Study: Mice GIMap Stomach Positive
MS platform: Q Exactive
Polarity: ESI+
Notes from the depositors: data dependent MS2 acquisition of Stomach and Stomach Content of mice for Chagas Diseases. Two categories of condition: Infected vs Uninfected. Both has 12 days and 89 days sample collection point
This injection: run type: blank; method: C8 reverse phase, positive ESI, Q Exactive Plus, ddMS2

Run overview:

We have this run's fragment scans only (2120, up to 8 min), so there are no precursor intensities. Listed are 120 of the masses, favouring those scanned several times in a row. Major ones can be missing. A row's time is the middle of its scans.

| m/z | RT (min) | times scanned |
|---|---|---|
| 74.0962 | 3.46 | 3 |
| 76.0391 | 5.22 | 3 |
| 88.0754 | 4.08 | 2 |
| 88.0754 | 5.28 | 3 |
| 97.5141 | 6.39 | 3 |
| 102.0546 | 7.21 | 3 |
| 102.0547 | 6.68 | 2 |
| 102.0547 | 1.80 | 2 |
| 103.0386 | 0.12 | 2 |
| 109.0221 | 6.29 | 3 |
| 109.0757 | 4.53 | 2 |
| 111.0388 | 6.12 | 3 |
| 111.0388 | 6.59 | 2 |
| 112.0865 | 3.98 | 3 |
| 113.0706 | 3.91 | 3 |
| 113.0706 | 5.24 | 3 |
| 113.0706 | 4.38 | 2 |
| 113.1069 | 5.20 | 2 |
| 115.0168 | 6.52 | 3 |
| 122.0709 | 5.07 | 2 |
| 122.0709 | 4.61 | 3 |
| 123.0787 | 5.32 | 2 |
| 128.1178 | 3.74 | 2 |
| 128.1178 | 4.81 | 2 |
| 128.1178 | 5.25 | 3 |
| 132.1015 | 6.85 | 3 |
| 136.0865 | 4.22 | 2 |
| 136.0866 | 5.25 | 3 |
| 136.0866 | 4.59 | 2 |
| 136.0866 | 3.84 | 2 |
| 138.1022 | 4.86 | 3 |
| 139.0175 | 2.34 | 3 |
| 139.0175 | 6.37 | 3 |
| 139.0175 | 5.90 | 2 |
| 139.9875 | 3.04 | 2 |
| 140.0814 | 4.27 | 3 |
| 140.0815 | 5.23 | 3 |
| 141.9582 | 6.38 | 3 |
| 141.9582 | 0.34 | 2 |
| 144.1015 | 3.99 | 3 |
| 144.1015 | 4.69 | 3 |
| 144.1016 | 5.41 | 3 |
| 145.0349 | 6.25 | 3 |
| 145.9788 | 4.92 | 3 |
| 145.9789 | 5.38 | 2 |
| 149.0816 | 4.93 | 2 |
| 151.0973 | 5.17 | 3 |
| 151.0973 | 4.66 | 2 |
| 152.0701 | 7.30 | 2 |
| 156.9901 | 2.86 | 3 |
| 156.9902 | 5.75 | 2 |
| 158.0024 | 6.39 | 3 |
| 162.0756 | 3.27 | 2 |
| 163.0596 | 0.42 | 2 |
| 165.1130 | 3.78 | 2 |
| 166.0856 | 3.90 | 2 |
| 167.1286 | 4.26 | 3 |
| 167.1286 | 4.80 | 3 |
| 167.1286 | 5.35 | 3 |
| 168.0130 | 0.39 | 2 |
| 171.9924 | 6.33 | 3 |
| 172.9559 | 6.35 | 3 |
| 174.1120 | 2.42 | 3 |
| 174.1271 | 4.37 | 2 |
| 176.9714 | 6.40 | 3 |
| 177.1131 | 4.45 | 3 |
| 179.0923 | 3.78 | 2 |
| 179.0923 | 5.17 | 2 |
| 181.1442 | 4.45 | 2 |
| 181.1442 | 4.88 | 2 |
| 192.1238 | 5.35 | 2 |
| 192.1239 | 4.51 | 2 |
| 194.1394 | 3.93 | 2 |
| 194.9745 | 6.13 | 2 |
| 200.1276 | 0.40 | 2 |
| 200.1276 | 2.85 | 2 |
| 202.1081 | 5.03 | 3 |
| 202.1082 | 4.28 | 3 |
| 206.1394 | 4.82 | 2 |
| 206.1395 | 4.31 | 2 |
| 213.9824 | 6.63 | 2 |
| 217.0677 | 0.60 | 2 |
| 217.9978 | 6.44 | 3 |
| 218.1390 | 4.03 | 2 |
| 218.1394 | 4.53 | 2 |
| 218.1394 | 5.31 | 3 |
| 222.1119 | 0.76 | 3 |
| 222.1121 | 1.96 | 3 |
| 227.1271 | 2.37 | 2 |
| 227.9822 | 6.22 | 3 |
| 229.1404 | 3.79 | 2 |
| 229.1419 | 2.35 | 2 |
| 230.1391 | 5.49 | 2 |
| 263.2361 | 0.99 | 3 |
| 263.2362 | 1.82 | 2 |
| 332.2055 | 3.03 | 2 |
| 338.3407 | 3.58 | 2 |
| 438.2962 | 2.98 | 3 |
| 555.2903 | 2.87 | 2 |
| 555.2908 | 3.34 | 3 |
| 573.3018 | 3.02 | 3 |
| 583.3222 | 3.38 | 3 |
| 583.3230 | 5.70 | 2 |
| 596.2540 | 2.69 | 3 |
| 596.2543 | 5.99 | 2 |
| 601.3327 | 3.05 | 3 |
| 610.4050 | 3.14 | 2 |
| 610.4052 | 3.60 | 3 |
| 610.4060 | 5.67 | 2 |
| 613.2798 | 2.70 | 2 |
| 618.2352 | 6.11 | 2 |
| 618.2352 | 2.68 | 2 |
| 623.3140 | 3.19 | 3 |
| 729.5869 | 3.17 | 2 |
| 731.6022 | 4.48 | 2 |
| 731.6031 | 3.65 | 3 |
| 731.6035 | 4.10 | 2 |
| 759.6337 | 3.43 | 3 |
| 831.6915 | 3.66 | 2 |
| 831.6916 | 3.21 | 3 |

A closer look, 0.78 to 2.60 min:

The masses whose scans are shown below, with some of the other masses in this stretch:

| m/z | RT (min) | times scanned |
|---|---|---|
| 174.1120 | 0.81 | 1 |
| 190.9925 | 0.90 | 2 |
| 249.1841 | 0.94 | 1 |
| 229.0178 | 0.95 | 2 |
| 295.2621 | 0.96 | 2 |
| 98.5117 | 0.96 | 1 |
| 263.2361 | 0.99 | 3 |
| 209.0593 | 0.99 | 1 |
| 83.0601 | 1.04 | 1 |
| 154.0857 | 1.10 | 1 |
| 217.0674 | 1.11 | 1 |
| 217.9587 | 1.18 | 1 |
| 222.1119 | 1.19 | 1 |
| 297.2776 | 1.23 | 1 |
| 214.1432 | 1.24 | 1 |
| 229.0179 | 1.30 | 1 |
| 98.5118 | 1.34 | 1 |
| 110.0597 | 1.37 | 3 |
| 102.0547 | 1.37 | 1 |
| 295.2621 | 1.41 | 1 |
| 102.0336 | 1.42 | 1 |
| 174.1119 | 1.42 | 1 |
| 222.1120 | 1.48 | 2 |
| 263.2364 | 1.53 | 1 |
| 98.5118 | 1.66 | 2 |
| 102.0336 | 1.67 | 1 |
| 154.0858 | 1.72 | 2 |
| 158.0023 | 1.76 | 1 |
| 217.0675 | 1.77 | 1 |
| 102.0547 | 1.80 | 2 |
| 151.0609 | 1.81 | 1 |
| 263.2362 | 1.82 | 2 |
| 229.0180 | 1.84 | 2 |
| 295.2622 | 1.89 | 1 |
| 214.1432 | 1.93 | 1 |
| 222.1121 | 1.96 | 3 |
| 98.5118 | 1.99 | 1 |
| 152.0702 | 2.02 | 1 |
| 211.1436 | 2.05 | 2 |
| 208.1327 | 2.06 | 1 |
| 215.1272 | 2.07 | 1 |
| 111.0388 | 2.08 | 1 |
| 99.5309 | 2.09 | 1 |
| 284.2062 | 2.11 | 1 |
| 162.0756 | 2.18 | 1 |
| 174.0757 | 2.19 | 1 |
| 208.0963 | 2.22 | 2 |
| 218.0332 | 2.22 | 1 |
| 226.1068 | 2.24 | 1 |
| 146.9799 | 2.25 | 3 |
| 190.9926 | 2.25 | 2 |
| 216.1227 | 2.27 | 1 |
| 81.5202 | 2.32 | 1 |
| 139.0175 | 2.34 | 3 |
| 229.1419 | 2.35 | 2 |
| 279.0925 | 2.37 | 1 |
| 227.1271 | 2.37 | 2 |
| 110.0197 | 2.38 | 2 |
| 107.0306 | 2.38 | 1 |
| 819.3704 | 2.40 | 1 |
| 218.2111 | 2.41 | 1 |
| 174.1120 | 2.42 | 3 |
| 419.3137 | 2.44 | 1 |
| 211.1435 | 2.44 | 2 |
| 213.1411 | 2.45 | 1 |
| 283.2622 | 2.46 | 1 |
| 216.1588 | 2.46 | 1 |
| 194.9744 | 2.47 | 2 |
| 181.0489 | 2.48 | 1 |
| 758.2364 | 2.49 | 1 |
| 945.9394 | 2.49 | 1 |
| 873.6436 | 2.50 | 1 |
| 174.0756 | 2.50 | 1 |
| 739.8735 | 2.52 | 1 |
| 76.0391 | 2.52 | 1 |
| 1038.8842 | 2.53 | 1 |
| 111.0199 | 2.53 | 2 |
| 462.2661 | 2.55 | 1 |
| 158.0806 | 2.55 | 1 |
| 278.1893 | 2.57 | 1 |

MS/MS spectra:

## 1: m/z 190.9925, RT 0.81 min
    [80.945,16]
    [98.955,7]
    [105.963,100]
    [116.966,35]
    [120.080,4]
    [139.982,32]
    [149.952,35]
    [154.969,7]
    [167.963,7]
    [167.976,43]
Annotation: Reads as inorganic or metal-containing ion. Confidence 0.80.

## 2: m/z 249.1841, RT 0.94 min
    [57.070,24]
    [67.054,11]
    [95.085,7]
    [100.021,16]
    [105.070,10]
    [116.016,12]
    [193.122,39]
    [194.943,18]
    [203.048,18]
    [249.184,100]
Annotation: C16H25O2+; most likely C16H24O2 as [M+H]+. No structure assigned. Confidence 0.86.
Peak assignments:
  m/z 57.070 C4H9+ (C12H16O2 lost)
  m/z 67.054 C5H7+ (C11H18O2 lost)
  m/z 95.085 C7H11+ (C9H14O2 lost)
  m/z 105.070 C8H9+ (C8H16O2 lost)
  m/z 193.122 C12H17O2+ (C4H8 lost)
  m/z 249.184 C16H25O2+ (precursor)

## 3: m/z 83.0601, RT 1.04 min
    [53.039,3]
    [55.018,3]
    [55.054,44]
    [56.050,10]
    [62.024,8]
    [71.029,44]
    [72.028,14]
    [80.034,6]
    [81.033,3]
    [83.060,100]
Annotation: C4H7N2+; most likely C4H6N2 as [M+H]+. No structure assigned.

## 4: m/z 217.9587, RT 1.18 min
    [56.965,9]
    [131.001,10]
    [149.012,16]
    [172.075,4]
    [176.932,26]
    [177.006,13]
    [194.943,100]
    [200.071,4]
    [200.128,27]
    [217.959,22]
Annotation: Likely salt cluster ion: C4H7NO3NaK2+. Confidence 0.97.

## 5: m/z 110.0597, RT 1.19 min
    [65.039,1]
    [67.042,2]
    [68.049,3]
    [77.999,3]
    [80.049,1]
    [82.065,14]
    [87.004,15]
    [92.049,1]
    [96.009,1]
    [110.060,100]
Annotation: Tentative composition C6H8NO+. Confidence 0.89.
Peak assignments:
  m/z 65.039 C5H5+ (CH3NO lost)
  m/z 68.049 C4H6N+ (C2H2O lost)
  m/z 80.049 C5H6N+ (CH2O lost)
  m/z 82.065 C5H8N+ (CO lost)
  m/z 92.049 C6H6N+ (H2O lost)
  m/z 110.060 C6H8NO+ (precursor)

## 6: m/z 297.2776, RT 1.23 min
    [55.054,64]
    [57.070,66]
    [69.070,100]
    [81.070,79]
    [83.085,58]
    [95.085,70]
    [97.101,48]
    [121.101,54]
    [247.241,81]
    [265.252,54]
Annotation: Tentatively the lipid FA 18:1 methyl ester (C19H36O2, [M+H]+). Confidence 0.65.
Peak assignments:
  m/z 55.054 C4H7+
  m/z 57.070 C4H9+
  m/z 69.070 C5H9+
  m/z 81.070 C6H9+
  m/z 83.085 C6H11+
  m/z 95.085 C7H11+
  m/z 97.101 C7H13+
  m/z 121.101 C9H13+
  m/z 247.241 C18H31+
  m/z 265.252 C18H33O+ (CH4O lost)

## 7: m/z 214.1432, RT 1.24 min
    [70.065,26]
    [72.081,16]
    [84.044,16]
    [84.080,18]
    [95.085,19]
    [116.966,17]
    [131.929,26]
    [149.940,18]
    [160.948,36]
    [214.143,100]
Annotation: Composition C11H20NO3+; not identified further. A better scan would help confirm this.

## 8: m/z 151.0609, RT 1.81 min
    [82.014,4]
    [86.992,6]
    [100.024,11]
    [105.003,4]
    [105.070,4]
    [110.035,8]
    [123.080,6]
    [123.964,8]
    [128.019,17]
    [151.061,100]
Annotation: Composition C6H7N4O+; not identified further.

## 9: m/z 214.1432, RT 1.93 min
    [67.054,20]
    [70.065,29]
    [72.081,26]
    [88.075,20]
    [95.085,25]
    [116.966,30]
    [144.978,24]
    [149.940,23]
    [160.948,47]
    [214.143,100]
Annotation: Composition C11H20NO3+; not identified further.

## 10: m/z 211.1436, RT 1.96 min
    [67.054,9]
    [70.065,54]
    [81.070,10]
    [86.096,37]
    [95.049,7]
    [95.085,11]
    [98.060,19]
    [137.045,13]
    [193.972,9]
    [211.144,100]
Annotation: C11H19N2O2+; most likely C11H18N2O2 as [M+H]+. No structure assigned. Confidence 0.96.
Peak assignments:
  m/z 67.054 C5H7+ (C6H12N2O2 lost)
  m/z 70.065 C4H8N+ (C7H11NO2 lost)
  m/z 81.070 C6H9+ (C5H10N2O2 lost)
  m/z 86.096 C5H12N+ (C6H7NO2 lost)
  m/z 95.049 C6H7O+ (C5H12N2O lost)
  m/z 95.085 C7H11+ (C4H8N2O2 lost)
  m/z 98.060 C5H8NO+ (C6H11NO lost)
  m/z 211.144 C11H19N2O2+ (precursor)
Structure candidates for C11H18N2O2 [M+H]+, most likely first:
  Cyclo(proline-leucine), CC(C)CC1NC(=O)C2CCCN2C1=O (48%)
  other (52%)

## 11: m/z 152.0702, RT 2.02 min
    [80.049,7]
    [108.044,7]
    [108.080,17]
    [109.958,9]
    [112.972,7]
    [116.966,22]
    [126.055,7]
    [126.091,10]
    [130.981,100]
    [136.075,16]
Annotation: Composition C8H10NO2+; not identified further. A better scan would help confirm this. Some main peaks are unassigned, so the spectrum may be mixed.

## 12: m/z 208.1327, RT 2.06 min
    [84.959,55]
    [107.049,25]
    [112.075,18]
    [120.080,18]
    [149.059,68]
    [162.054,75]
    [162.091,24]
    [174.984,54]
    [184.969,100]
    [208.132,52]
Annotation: Tentative composition C12H18NO2+. The call may need more than this one scan. Some main peaks are unassigned, so the spectrum may be mixed.

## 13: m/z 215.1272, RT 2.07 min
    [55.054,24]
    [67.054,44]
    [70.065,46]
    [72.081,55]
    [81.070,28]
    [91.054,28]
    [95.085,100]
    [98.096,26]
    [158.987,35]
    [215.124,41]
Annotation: Small ions: 98.096 C6H12N+, 95.085 C7H11+, 81.070 C6H9+, 72.081 C4H10N+, 70.065 C4H8N+, 67.054 C5H7+, 55.054 C4H7+. No confident formula. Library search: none.

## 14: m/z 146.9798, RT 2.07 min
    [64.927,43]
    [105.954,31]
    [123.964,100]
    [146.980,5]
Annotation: Reads as inorganic or metal-containing ion. Confidence 0.80.

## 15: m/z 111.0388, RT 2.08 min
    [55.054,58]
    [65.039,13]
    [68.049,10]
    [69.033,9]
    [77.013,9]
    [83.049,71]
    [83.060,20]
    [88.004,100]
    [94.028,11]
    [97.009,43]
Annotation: No confident formula. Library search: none.

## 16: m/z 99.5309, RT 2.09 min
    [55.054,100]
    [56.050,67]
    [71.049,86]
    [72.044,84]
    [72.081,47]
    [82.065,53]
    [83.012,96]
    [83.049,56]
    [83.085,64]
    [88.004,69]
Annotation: No confident formula. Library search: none.

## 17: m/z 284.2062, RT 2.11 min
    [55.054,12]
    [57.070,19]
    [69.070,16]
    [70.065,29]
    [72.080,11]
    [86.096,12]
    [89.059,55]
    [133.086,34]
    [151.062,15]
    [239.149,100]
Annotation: Composition C12H30NO6+; not identified further. A better scan would help confirm this. Confidence 0.94.
Peak assignments:
  m/z 55.054 C4H7+
  m/z 57.070 C4H9+
  m/z 69.070 C5H9+
  m/z 89.059 C4H9O2+
  m/z 133.086 C6H13O3+
  m/z 239.149 C10H23O6+ (C2H7N lost)

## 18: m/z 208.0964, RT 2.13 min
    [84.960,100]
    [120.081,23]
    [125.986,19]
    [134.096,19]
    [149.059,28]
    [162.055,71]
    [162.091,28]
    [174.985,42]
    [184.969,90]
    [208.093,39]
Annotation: Composition C11H14NO3+; not identified further. A better scan would help confirm this.

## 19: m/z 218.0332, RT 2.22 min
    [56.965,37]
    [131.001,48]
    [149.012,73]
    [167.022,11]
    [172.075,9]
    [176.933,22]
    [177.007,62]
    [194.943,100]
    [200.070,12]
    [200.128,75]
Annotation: No confident formula. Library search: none.

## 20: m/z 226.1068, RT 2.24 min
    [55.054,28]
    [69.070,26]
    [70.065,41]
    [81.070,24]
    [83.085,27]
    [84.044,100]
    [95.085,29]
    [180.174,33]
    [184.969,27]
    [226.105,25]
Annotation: Composition C11H16NO4+; not identified further. Confidence 0.98.
Peak assignments:
  m/z 55.054 C4H7+ (C7H9NO4 lost)
  m/z 69.070 C5H9+ (C6H7NO4 lost)
  m/z 70.065 C4H8N+ (C7H8O4 lost)
  m/z 81.070 C6H9+ (C5H7NO4 lost)
  m/z 83.085 C6H11+ (C5H5NO4 lost)
  m/z 84.044 C4H6NO+ (C7H10O3 lost)
  m/z 95.085 C7H11+ (C4H5NO4 lost)
  m/z 226.105 C11H16NO4+ (precursor)

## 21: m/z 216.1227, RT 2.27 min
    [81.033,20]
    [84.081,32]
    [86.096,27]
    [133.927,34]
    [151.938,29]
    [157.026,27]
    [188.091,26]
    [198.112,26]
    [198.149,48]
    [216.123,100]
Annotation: Tentative composition C10H18NO4+. Confidence 0.69.
Peak assignments:
  m/z 81.033 C5H5O+ (C5H13NO3 lost)
  m/z 84.081 C5H10N+ (C5H8O4 lost)
  m/z 86.096 C5H12N+ (C5H6O4 lost)
  m/z 188.091 C8H14NO4+ (C2H4 lost)
  m/z 198.112 C10H16NO3+ (H2O lost)
  m/z 216.123 C10H18NO4+ (precursor)

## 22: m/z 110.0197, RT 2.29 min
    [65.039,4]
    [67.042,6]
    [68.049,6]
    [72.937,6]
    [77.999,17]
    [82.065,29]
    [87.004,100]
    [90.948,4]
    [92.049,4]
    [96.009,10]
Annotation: No confident formula. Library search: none.

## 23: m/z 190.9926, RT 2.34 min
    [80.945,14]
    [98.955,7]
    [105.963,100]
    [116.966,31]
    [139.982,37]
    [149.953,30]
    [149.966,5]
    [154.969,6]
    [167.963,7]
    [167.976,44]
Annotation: Reads as inorganic or metal-containing ion. Confidence 0.80.

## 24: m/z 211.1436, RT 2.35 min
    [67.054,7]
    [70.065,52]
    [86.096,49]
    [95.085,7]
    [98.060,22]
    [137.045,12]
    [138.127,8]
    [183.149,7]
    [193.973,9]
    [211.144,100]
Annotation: C11H18N2O2, [M+H]+: Cyclo(proline-leucine) or an isomer (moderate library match). CC(C)CC1NC(=O)C2CCCN2C1=O.
Peak assignments:
  m/z 70.065 C4H8N+ (C7H11NO2 lost)
  m/z 86.096 C5H12N+ (C6H7NO2 lost)
  m/z 98.060 C5H8NO+ (C6H11NO lost)
  m/z 138.127 C9H16N+ (C2H3NO2 lost)
  m/z 183.149 C10H19N2O+ (CO lost)
  m/z 211.144 C11H19N2O2+ (precursor)

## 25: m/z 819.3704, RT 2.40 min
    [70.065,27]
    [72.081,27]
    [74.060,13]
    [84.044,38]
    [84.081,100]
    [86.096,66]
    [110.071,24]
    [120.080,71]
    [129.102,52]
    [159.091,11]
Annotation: Small ions: 159.091 C10H11N2+, 129.102 C6H13N2O+, 120.080 C8H10N+, 110.071 C5H8N3+, 86.096 C5H12N+, 84.081 C5H10N+, 84.044 C4H6NO+, 74.060 C3H8NO+, 72.081 C4H10N+, 70.065 C4H8N+. No confident formula. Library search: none.

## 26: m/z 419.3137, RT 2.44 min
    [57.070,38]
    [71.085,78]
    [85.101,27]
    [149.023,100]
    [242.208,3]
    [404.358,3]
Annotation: C26H43O4+; most likely C26H42O4 as [M+H]+. No structure assigned. Confidence 0.99. Class: Benzene and substituted derivatives.
Peak assignments:
  m/z 57.070 C4H9+
  m/z 71.085 C5H11+
  m/z 85.101 C6H13+
  m/z 149.023 C8H5O3+

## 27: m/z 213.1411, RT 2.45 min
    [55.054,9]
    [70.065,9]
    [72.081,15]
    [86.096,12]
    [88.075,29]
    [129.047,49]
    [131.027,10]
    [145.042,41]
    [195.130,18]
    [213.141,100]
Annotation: Mass differences fit H2O to 195.130. Small ions: 86.096 C5H12N+, 72.081 C4H10N+, 70.065 C4H8N+, 55.054 C4H7+. No confident formula. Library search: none.

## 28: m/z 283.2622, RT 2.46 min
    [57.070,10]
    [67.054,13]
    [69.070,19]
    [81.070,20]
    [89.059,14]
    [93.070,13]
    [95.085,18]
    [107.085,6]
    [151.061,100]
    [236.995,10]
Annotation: Composition C18H35O2+; not identified further. Some main peaks are unassigned, so the spectrum may be mixed.

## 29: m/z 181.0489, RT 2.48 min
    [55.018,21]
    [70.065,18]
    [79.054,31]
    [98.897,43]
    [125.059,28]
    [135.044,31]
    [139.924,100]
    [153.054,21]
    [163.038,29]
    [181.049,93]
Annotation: Mass differences fit H2O to 163.038, CO to 153.054, CH2O2 to 135.044. Small ions: 153.054 C8H9O3+, 125.059 C7H9O2+, 79.054 C6H7+, 55.018 C3H3O+. No confident formula. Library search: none.

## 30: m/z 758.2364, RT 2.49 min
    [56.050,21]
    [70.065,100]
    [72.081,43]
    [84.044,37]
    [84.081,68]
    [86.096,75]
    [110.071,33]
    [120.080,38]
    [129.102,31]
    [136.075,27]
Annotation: Small ions: 136.075 C8H10NO+, 129.102 C6H13N2O+, 120.080 C8H10N+, 110.071 C5H8N3+, 86.096 C5H12N+, 84.081 C5H10N+, 84.044 C4H6NO+, 72.081 C4H10N+, 70.065 C4H8N+, 56.050 C3H6N+. No confident formula. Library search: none.

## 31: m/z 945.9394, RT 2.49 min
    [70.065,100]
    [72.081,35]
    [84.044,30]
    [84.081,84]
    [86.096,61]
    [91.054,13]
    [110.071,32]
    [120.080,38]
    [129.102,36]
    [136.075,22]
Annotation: Small ions: 136.075 C8H10NO+, 129.102 C6H13N2O+, 120.080 C8H10N+, 110.071 C5H8N3+, 91.054 C7H7+, 86.096 C5H12N+, 84.081 C5H10N+, 84.044 C4H6NO+, 72.081 C4H10N+, 70.065 C4H8N+. No confident formula. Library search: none.

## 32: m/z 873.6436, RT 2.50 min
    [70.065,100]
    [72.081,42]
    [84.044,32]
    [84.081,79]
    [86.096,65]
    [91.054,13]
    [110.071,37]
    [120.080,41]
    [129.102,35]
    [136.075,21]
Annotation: Small ions: 136.075 C8H10NO+, 129.102 C6H13N2O+, 120.080 C8H10N+, 110.071 C5H8N3+, 91.054 C7H7+, 86.096 C5H12N+, 84.081 C5H10N+, 84.044 C4H6NO+, 72.081 C4H10N+, 70.065 C4H8N+. No confident formula. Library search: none.

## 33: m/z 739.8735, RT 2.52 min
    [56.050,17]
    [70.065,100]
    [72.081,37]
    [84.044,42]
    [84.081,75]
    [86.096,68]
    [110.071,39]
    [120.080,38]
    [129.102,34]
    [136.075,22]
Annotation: Small ions: 136.075 C8H10NO+, 129.102 C6H13N2O+, 120.080 C8H10N+, 110.071 C5H8N3+, 86.096 C5H12N+, 84.081 C5H10N+, 84.044 C4H6NO+, 72.081 C4H10N+, 70.065 C4H8N+, 56.050 C3H6N+. No confident formula. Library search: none.

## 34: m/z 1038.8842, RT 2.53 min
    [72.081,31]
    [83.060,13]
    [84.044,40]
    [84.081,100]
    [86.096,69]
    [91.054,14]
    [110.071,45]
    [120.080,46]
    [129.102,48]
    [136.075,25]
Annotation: Small ions: 136.075 C8H10NO+, 129.102 C6H13N2O+, 120.080 C8H10N+, 110.071 C5H8N3+, 91.054 C7H7+, 86.096 C5H12N+, 84.081 C5H10N+, 84.044 C4H6NO+, 83.060 C4H7N2+, 72.081 C4H10N+. No confident formula. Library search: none.

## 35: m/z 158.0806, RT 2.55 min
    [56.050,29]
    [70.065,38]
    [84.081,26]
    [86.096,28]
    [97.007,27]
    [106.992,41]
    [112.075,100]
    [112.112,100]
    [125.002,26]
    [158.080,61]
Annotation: Composition C7H12NO3+; not identified further. Confidence 1.00.
Peak assignments:
  m/z 56.050 C3H6N+ (C4H6O3 lost)
  m/z 70.065 C4H8N+ (C3H4O3 lost)
  m/z 84.081 C5H10N+ (C2H2O3 lost)
  m/z 86.096 C5H12N+ (C2O3 lost)
  m/z 112.075 C6H10NO+ (CH2O2 lost)
  m/z 158.080 C7H12NO3+ (precursor)

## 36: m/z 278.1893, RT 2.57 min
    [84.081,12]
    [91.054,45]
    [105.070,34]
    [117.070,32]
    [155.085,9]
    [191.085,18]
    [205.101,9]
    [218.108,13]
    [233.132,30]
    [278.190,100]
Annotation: Level 2: Amitriptyline | C20H23N | [M+H]+ | CN(C)CCC=C1c2ccccc2CCc2ccccc21.
Peak assignments:
  m/z 84.081 C5H10N+ (C15H14 lost)
  m/z 91.054 C7H7+ benzyl/tropylium
  m/z 105.070 C8H9+ (C12H15N lost)
  m/z 117.070 C9H9+ (C11H15N lost)
  m/z 155.085 C12H11+ (C8H13N lost)
  m/z 191.085 C15H11+ (C5H13N lost)
  m/z 205.101 C16H13+ (piece *C=C1c2ccccc2CCc2ccccc21)
  m/z 218.108 C17H14+•
  m/z 233.132 C18H17+ (C2H7N lost)
  m/z 278.190 C20H24N+ (precursor)

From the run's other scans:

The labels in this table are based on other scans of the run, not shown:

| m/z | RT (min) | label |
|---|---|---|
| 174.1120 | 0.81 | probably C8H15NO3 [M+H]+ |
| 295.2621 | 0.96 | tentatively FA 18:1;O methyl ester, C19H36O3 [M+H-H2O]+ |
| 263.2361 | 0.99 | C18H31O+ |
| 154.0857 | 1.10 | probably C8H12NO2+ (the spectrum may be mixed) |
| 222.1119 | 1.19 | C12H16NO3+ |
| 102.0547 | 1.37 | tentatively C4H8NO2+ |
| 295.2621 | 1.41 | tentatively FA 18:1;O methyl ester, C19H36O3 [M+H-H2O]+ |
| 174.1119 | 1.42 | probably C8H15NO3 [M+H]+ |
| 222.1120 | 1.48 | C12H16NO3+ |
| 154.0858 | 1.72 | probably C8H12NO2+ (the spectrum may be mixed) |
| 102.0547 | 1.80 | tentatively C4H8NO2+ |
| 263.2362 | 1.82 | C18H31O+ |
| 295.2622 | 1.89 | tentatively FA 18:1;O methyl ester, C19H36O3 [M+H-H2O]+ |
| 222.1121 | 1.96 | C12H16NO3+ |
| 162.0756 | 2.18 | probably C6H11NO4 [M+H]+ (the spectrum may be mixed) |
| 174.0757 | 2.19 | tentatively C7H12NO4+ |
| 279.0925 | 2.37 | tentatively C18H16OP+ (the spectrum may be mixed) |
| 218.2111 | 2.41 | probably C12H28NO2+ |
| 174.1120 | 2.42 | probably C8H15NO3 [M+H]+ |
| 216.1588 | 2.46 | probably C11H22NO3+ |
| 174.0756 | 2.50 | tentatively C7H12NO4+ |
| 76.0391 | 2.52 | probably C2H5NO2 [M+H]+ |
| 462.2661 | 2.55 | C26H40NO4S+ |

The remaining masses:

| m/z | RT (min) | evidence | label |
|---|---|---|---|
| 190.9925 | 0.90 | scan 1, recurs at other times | probably an inorganic or metal-containing ion (perhaps background, or a peak's tail) |
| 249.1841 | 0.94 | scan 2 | probably C16H24O2 [M+H]+ |
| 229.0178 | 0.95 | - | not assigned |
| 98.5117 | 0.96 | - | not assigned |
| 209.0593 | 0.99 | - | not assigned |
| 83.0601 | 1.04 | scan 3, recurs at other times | probably C4H6N2 [M+H]+ (perhaps background, or a peak's tail) |
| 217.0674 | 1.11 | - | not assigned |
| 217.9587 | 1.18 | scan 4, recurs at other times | probably a salt cluster ion (perhaps background, or a peak's tail) |
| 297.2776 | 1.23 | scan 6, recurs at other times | tentatively FA 18:1 methyl ester, C19H36O2 [M+H]+ (perhaps background, or a peak's tail) |
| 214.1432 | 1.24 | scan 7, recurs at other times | probably C11H20NO3+ (perhaps background, or a peak's tail) |
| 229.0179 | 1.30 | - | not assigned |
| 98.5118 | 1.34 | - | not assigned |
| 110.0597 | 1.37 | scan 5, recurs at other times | tentatively C6H8NO+ (perhaps background, or a peak's tail) |
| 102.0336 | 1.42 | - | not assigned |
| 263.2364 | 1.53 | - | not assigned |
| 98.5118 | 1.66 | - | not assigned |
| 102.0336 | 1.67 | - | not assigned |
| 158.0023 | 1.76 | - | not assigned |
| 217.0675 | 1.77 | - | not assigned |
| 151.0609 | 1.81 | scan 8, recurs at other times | probably C6H7N4O+ (perhaps background, or a peak's tail) |
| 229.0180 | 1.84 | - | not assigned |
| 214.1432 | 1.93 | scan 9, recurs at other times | probably C11H20NO3+ (perhaps background, or a peak's tail) |
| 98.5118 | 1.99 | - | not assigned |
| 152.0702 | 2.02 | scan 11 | probably C8H10NO2+ (the spectrum may be mixed) |
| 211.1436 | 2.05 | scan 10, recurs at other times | probably C11H18N2O2 [M+H]+ (perhaps background, or a peak's tail) |
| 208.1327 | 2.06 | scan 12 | tentatively C12H18NO2+ (the spectrum may be mixed) |
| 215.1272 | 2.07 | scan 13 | not assigned |
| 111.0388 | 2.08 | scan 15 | not assigned |
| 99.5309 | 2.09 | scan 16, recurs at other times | not assigned (perhaps background, or a peak's tail) |
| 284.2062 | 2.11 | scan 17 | probably C12H30NO6+ |
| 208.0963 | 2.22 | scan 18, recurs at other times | probably C11H14NO3+ (perhaps background, or a peak's tail) |
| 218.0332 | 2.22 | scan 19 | not assigned |
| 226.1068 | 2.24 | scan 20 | C11H16NO4+ |
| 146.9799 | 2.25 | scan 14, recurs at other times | probably an inorganic or metal-containing ion (perhaps background, or a peak's tail) |
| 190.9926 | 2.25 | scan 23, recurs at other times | probably an inorganic or metal-containing ion (perhaps background, or a peak's tail) |
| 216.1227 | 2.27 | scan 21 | tentatively C10H18NO4+ |
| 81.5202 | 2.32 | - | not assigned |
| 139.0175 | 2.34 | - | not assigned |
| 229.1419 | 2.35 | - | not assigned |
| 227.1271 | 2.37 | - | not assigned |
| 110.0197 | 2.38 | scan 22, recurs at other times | not assigned (perhaps background, or a peak's tail) |
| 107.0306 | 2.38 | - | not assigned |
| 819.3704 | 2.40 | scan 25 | not assigned |
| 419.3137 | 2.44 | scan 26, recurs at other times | probably C26H42O4 [M+H]+ (perhaps background, or a peak's tail) |
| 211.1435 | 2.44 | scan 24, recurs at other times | tentatively Cyclo(proline-leucine) or an isomer, C11H18N2O2 [M+H]+ (perhaps background, or a peak's tail) |
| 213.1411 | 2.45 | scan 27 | not assigned |
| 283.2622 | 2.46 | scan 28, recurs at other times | probably C18H35O2+ (the spectrum may be mixed) (perhaps background, or a peak's tail) |
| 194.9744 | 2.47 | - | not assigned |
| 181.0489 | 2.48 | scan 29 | not assigned |
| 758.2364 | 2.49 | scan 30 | not assigned |
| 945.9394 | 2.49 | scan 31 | not assigned |
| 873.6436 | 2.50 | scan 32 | not assigned |
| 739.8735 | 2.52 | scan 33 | not assigned |
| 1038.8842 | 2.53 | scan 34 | not assigned |
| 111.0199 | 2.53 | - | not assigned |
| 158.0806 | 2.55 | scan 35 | C7H12NO3+ |
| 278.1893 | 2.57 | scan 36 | putatively Amitriptyline, C20H23N [M+H]+ |